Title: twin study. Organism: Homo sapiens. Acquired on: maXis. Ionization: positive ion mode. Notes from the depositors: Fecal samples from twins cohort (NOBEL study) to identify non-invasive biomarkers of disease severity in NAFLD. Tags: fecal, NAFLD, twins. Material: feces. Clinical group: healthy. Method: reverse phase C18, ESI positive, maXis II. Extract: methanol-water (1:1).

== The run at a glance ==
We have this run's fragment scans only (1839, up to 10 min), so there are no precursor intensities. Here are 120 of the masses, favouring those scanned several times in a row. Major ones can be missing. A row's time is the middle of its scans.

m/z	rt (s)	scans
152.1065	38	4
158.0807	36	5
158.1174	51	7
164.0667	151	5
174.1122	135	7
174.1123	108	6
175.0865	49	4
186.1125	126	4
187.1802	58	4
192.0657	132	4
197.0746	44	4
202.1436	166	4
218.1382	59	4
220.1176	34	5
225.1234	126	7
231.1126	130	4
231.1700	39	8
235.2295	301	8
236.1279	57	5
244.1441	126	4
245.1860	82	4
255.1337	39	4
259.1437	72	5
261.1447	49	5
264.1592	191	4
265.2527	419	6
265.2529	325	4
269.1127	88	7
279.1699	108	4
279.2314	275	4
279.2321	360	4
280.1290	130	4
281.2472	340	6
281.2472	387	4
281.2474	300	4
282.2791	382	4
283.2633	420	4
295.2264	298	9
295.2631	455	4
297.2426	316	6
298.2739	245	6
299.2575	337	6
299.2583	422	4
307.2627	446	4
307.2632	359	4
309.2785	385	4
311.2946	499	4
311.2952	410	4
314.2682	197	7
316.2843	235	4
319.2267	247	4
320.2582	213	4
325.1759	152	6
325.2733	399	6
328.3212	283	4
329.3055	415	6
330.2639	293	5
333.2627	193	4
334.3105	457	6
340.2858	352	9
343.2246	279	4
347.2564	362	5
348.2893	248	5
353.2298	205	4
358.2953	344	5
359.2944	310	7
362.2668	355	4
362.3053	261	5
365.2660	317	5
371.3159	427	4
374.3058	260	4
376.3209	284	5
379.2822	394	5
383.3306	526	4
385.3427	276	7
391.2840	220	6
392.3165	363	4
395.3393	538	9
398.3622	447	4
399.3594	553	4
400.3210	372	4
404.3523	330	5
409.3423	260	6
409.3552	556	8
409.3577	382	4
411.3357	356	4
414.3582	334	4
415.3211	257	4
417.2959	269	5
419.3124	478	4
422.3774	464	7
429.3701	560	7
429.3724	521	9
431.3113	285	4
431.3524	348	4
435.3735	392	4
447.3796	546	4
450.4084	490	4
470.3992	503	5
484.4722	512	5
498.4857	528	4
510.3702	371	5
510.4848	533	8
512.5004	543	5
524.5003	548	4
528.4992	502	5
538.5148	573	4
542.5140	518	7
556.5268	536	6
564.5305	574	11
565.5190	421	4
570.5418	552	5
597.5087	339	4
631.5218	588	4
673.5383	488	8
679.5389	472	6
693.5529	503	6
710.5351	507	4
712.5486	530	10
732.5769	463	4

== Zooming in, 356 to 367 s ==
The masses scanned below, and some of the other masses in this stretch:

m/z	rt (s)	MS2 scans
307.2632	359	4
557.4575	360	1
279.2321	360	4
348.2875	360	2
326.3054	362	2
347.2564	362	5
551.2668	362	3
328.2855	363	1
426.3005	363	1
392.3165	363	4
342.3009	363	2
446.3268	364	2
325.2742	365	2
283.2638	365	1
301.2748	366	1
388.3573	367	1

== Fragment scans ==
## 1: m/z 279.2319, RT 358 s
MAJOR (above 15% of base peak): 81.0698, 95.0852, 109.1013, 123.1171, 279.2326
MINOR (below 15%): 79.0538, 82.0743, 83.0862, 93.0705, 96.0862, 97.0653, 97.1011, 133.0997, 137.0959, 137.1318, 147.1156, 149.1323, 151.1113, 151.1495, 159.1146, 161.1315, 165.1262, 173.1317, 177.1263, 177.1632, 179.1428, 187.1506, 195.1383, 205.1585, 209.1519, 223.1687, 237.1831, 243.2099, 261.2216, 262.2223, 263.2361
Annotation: Composition C18H31O2+; not identified further. Confidence 1.00. Class: Fatty Acyls.
Fragment ions: m/z 279.2326 C18H31O2+ (precursor); m/z 261.2216 C18H29O+; m/z 243.2099 C18H27+; m/z 237.1831 C15H25O2+; m/z 223.1687 C14H23O2+; m/z 209.1519 C13H21O2+; m/z 205.1585 C14H21O+; m/z 195.1383 C12H19O2+; m/z 179.1428 C12H19O+; m/z 177.1632 C13H21+; m/z 177.1263 C12H17O+; m/z 165.1262 C11H17O+; m/z 161.1315 C12H17+; m/z 151.1113 C10H15O+; m/z 149.1323 C11H17+; m/z 147.1156 C11H15+; m/z 137.1318 C10H17+; m/z 137.0959 C9H13O+; m/z 123.1171 C9H15+; m/z 109.1013 C8H13+; m/z 97.1011 C7H13+; m/z 97.0653 C6H9O+; m/z 95.0852 C7H11+; m/z 93.0705 C7H9+; m/z 83.0862 C6H11+; m/z 81.0698 C6H9+; m/z 79.0538 C6H7+

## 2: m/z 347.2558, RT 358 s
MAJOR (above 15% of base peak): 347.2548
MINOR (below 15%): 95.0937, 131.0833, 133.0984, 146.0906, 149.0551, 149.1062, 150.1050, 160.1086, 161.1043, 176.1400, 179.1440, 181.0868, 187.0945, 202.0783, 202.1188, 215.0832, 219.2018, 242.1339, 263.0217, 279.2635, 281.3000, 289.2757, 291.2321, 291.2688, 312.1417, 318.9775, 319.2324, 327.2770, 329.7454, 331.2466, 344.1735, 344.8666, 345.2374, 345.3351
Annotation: Ion formula probably C22H35O3+. A better scan would help confirm this.

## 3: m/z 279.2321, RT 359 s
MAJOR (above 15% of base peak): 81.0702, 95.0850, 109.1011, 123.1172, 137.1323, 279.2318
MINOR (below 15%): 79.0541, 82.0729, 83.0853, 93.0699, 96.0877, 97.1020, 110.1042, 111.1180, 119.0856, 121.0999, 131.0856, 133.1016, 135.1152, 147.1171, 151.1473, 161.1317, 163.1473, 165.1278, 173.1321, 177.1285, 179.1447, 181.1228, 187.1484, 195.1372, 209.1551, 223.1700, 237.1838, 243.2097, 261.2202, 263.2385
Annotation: Level 3: C18H30O2 | [M+H]+ | FA 18:3 or isomer. The chain is known only by its carbons and double bonds. Belongs to fatty acid.
Fragment ions: m/z 279.2318 C18H31O2+ (precursor); m/z 261.2202 C18H29O+; m/z 243.2097 C18H27+; m/z 223.1700 C14H23O2+; m/z 195.1372 C12H19O2+; m/z 181.1228 C11H17O2+; m/z 163.1473 C12H19+; m/z 161.1317 C12H17+; m/z 151.1473 C11H19+; m/z 147.1171 C11H15+; m/z 137.1323 C10H17+; m/z 133.1016 C10H13+; m/z 131.0856 C10H11+; m/z 123.1172 C9H15+; m/z 121.0999 C9H13+; m/z 119.0856 C9H11+; m/z 109.1011 C8H13+; m/z 97.1020 C7H13+; m/z 95.0850 C7H11+; m/z 93.0699 C7H9+; m/z 83.0853 C6H11+; m/z 81.0702 C6H9+; m/z 79.0541 C6H7+

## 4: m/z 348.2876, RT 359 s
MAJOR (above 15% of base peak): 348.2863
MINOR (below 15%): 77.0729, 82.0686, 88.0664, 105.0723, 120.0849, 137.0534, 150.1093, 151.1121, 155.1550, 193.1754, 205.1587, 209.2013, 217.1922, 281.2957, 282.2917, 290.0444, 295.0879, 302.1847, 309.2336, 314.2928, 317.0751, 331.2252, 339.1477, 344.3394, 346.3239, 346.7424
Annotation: Ion formula probably C22H38NO2+. A better scan would help confirm this.

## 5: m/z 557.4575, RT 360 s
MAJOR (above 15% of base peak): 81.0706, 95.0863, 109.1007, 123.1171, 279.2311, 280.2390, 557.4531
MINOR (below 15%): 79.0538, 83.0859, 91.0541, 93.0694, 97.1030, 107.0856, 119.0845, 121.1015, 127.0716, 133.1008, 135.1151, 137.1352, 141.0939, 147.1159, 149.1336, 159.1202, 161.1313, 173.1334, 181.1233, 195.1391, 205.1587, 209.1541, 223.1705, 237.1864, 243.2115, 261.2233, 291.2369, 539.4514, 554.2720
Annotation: Comes out with scan 3, and the two masses fit one molecule, C18H30O2, as [M+H]+ there and [2M+H]+ here. That would make the ion C36H61O4+.
Fragment ions: m/z 557.4531 C36H61O4+ (precursor); m/z 279.2311 C18H31O2+; m/z 243.2115 C18H27+; m/z 209.1541 C13H21O2+; m/z 205.1587 C14H21O+; m/z 161.1313 C12H17+; m/z 147.1159 C11H15+; m/z 133.1008 C10H13+; m/z 123.1171 C9H15+; m/z 121.1015 C9H13+; m/z 119.0845 C9H11+; m/z 109.1007 C8H13+; m/z 107.0856 C8H11+; m/z 95.0863 C7H11+; m/z 93.0694 C7H9+; m/z 91.0541 C7H7+; m/z 83.0859 C6H11+; m/z 81.0706 C6H9+; m/z 79.0538 C6H7+

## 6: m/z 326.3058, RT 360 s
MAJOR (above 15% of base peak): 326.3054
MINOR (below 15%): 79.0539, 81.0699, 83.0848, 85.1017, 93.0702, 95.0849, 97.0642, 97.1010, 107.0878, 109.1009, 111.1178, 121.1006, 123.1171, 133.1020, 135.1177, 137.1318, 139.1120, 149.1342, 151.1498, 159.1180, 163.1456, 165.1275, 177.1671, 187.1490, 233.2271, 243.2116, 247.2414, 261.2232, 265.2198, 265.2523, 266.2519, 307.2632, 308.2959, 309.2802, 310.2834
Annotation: Tentatively the lipid NAE 18:1 (C20H39NO2, [M+H]+). Confidence 0.50.
Fragment ions: m/z 326.3054 C20H40NO2+ (precursor); m/z 309.2802 C20H37O2+; m/z 308.2959 C20H38NO+; m/z 265.2523 C18H33O+; m/z 247.2414 C18H31+; m/z 233.2271 C17H29+; m/z 165.1275 C11H17O+; m/z 139.1120 C9H15O+; m/z 137.1318 C10H17+; m/z 123.1171 C9H15+; m/z 121.1006 C9H13+; m/z 109.1009 C8H13+; m/z 97.1010 C7H13+; m/z 97.0642 C6H9O+; m/z 95.0849 C7H11+; m/z 93.0702 C7H9+; m/z 85.1017 C6H13+; m/z 83.0848 C6H11+; m/z 81.0699 C6H9+; m/z 79.0539 C6H7+

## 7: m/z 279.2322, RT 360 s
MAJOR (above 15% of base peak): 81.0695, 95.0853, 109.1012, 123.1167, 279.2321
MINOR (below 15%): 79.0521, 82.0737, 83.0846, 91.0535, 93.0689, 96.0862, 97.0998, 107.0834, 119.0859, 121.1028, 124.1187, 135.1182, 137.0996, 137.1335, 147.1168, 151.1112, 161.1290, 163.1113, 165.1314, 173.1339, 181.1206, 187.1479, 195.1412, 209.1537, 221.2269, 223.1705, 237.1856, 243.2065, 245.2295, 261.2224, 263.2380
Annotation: Composition C18H31O2+; not identified further. Confidence 1.00. Class: Fatty Acyls.
Fragment ions: m/z 279.2321 C18H31O2+ (precursor); m/z 261.2224 C18H29O+; m/z 237.1856 C15H25O2+; m/z 221.2269 C16H29+; m/z 209.1537 C13H21O2+; m/z 163.1113 C11H15O+; m/z 151.1112 C10H15O+; m/z 147.1168 C11H15+; m/z 123.1167 C9H15+; m/z 119.0859 C9H11+; m/z 109.1012 C8H13+; m/z 95.0853 C7H11+; m/z 93.0689 C7H9+; m/z 91.0535 C7H7+; m/z 83.0846 C6H11+; m/z 81.0695 C6H9+

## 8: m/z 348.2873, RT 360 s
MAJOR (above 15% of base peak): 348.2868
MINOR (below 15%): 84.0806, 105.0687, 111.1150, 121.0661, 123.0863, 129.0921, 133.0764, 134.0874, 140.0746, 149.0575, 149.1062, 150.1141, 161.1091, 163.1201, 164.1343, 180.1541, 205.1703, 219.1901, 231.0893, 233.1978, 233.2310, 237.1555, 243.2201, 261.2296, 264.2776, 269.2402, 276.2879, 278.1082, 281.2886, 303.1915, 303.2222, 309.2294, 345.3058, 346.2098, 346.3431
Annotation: Comes out with scan 6, and the two masses fit one molecule, C20H39NO2, as [M+H]+ there and [M+Na]+ here. Going by this scan only: Ion formula probably C22H38NO2+. A better scan would help confirm this.

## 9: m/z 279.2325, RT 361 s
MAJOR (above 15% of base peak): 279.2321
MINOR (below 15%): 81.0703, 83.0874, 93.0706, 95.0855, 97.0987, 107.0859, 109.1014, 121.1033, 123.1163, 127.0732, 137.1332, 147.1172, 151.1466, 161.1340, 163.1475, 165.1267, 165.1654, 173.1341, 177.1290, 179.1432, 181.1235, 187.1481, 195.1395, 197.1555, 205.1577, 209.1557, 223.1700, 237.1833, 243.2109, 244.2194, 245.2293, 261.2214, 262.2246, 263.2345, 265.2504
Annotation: Probably FA 18:3, C18H30O2, as [M+H]+. Confidence 0.79.
Fragment ions: m/z 279.2321 C18H31O2+ (precursor); m/z 261.2214 C18H29O+; m/z 244.2194 C18H28+•; m/z 243.2109 C18H27+; m/z 237.1833 C15H25O2+; m/z 223.1700 C14H23O2+; m/z 205.1577 C14H21O+; m/z 179.1432 C12H19O+; m/z 165.1267 C11H17O+; m/z 163.1475 C12H19+; m/z 147.1172 C11H15+; m/z 137.1332 C10H17+; m/z 123.1163 C9H15+; m/z 109.1014 C8H13+; m/z 107.0859 C8H11+; m/z 95.0855 C7H11+; m/z 93.0706 C7H9+; m/z 81.0703 C6H9+

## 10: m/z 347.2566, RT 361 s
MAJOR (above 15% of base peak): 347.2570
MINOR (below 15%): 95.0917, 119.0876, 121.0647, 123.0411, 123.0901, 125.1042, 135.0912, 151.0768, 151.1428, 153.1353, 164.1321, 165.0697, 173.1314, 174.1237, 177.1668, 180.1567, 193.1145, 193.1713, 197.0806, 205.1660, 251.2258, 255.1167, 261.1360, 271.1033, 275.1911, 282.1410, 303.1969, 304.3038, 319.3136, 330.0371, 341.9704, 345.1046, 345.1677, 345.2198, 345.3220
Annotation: Ion formula probably C22H35O3+. A better scan would help confirm this.

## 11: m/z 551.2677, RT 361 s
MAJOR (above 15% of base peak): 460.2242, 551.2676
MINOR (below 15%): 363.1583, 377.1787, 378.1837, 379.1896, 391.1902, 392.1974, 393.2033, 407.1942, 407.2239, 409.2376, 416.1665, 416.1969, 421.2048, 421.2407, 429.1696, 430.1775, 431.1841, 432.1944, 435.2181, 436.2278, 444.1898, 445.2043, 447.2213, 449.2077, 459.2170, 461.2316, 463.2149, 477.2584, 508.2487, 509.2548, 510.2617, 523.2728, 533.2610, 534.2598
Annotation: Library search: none. No formula scored well. Precursor loses CO to 523.2728, C2H2O to 509.2548.

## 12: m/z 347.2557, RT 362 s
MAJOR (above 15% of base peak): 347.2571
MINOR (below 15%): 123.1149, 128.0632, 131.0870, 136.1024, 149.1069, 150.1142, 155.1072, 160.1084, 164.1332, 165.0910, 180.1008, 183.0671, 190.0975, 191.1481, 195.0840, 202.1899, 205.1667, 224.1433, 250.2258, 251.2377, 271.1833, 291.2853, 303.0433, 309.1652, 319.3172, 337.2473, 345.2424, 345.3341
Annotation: Ion formula probably C22H35O3+. A better scan would help confirm this.

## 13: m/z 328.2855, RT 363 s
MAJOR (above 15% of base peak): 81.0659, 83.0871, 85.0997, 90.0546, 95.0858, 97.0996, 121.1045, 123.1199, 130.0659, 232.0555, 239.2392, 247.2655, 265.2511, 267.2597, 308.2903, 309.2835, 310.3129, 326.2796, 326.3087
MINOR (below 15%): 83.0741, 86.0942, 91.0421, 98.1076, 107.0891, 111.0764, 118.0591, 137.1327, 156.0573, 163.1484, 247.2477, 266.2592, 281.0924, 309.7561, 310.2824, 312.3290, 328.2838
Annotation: Tentatively Ala-C16:0, CCCCCCCCCCCCCCCC(=O)NC(C)C(=O)O or a related isomer (C19H37NO3, [M+H]+). Much of the strong signal is not assigned to this ion.

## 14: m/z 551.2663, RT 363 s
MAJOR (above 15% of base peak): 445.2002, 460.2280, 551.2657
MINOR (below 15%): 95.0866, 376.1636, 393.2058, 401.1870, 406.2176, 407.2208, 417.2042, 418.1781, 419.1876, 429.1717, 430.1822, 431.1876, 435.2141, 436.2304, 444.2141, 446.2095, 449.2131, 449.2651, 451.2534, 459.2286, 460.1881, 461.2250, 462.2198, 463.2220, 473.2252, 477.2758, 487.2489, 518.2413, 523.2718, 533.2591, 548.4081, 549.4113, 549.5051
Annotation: Level 4: C28H32F2N8O2 | [M+H]+.
Fragment ions: m/z 551.2657 C28H33F2N8O2+ (precursor); m/z 533.2591 C28H31F2N8O+; m/z 523.2718 C27H33F2N8O+; m/z 473.2252 C27H27F2N6+; m/z 463.2220 C25H28FN6O2+; m/z 462.2198 C25H26F2N7+; m/z 461.2250 C26H27F2N6+; m/z 460.1881 C24H23FN7O2+; m/z 449.2651 C25H33N6O2+; m/z 449.2131 C26H27F2N4O+; m/z 445.2002 C26H26FN4O2+; m/z 444.2141 C24H26N7O2+; m/z 436.2304 C25H28F2N5+; m/z 431.1876 C25H24FN4O2+; m/z 430.1822 C25H22F2N5+; m/z 429.1717 C25H22FN4O2+; m/z 419.1876 C24H24FN4O2+; m/z 417.2042 C23H25N6O2+

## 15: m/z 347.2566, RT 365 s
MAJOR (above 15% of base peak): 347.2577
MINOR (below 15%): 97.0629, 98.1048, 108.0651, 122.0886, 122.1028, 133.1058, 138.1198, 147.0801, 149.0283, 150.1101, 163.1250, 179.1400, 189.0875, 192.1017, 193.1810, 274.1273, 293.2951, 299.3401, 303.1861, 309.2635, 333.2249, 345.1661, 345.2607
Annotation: Ion formula probably C22H35O3+. A better scan would help confirm this.

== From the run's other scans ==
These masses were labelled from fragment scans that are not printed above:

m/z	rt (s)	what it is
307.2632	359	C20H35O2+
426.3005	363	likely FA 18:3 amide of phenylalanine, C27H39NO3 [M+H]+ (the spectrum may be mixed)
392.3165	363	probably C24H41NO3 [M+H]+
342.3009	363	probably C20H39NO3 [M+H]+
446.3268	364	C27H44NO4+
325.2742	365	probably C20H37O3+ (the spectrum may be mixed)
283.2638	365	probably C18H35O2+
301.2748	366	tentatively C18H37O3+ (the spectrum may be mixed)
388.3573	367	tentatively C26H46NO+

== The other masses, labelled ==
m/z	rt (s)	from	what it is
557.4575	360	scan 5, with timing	probably [2M+H]+ of the molecule that gives 279.2321 (likely FA 18:3)
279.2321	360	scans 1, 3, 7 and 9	likely FA 18:3, C18H30O2 [M+H]+
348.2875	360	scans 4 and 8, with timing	tentatively C22H38NO2+, though it may just be [M+Na]+ of the molecule that gives 326.3054 (tentatively NAE 18:1)
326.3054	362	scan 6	tentatively NAE 18:1, C20H39NO2 [M+H]+
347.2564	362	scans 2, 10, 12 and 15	tentatively C22H35O3+
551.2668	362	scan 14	probably C28H32F2N8O2 [M+H]+
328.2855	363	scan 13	tentatively Ala-C16:0 or an isomer, C19H37NO3 [M+H]+ (the spectrum may be mixed)

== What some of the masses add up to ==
- At 360 s, 2 masses probably come from one molecule, likely FA 18:3 (C18H30O2): 279.2321 [M+H]+ and 557.4575 [2M+H]+.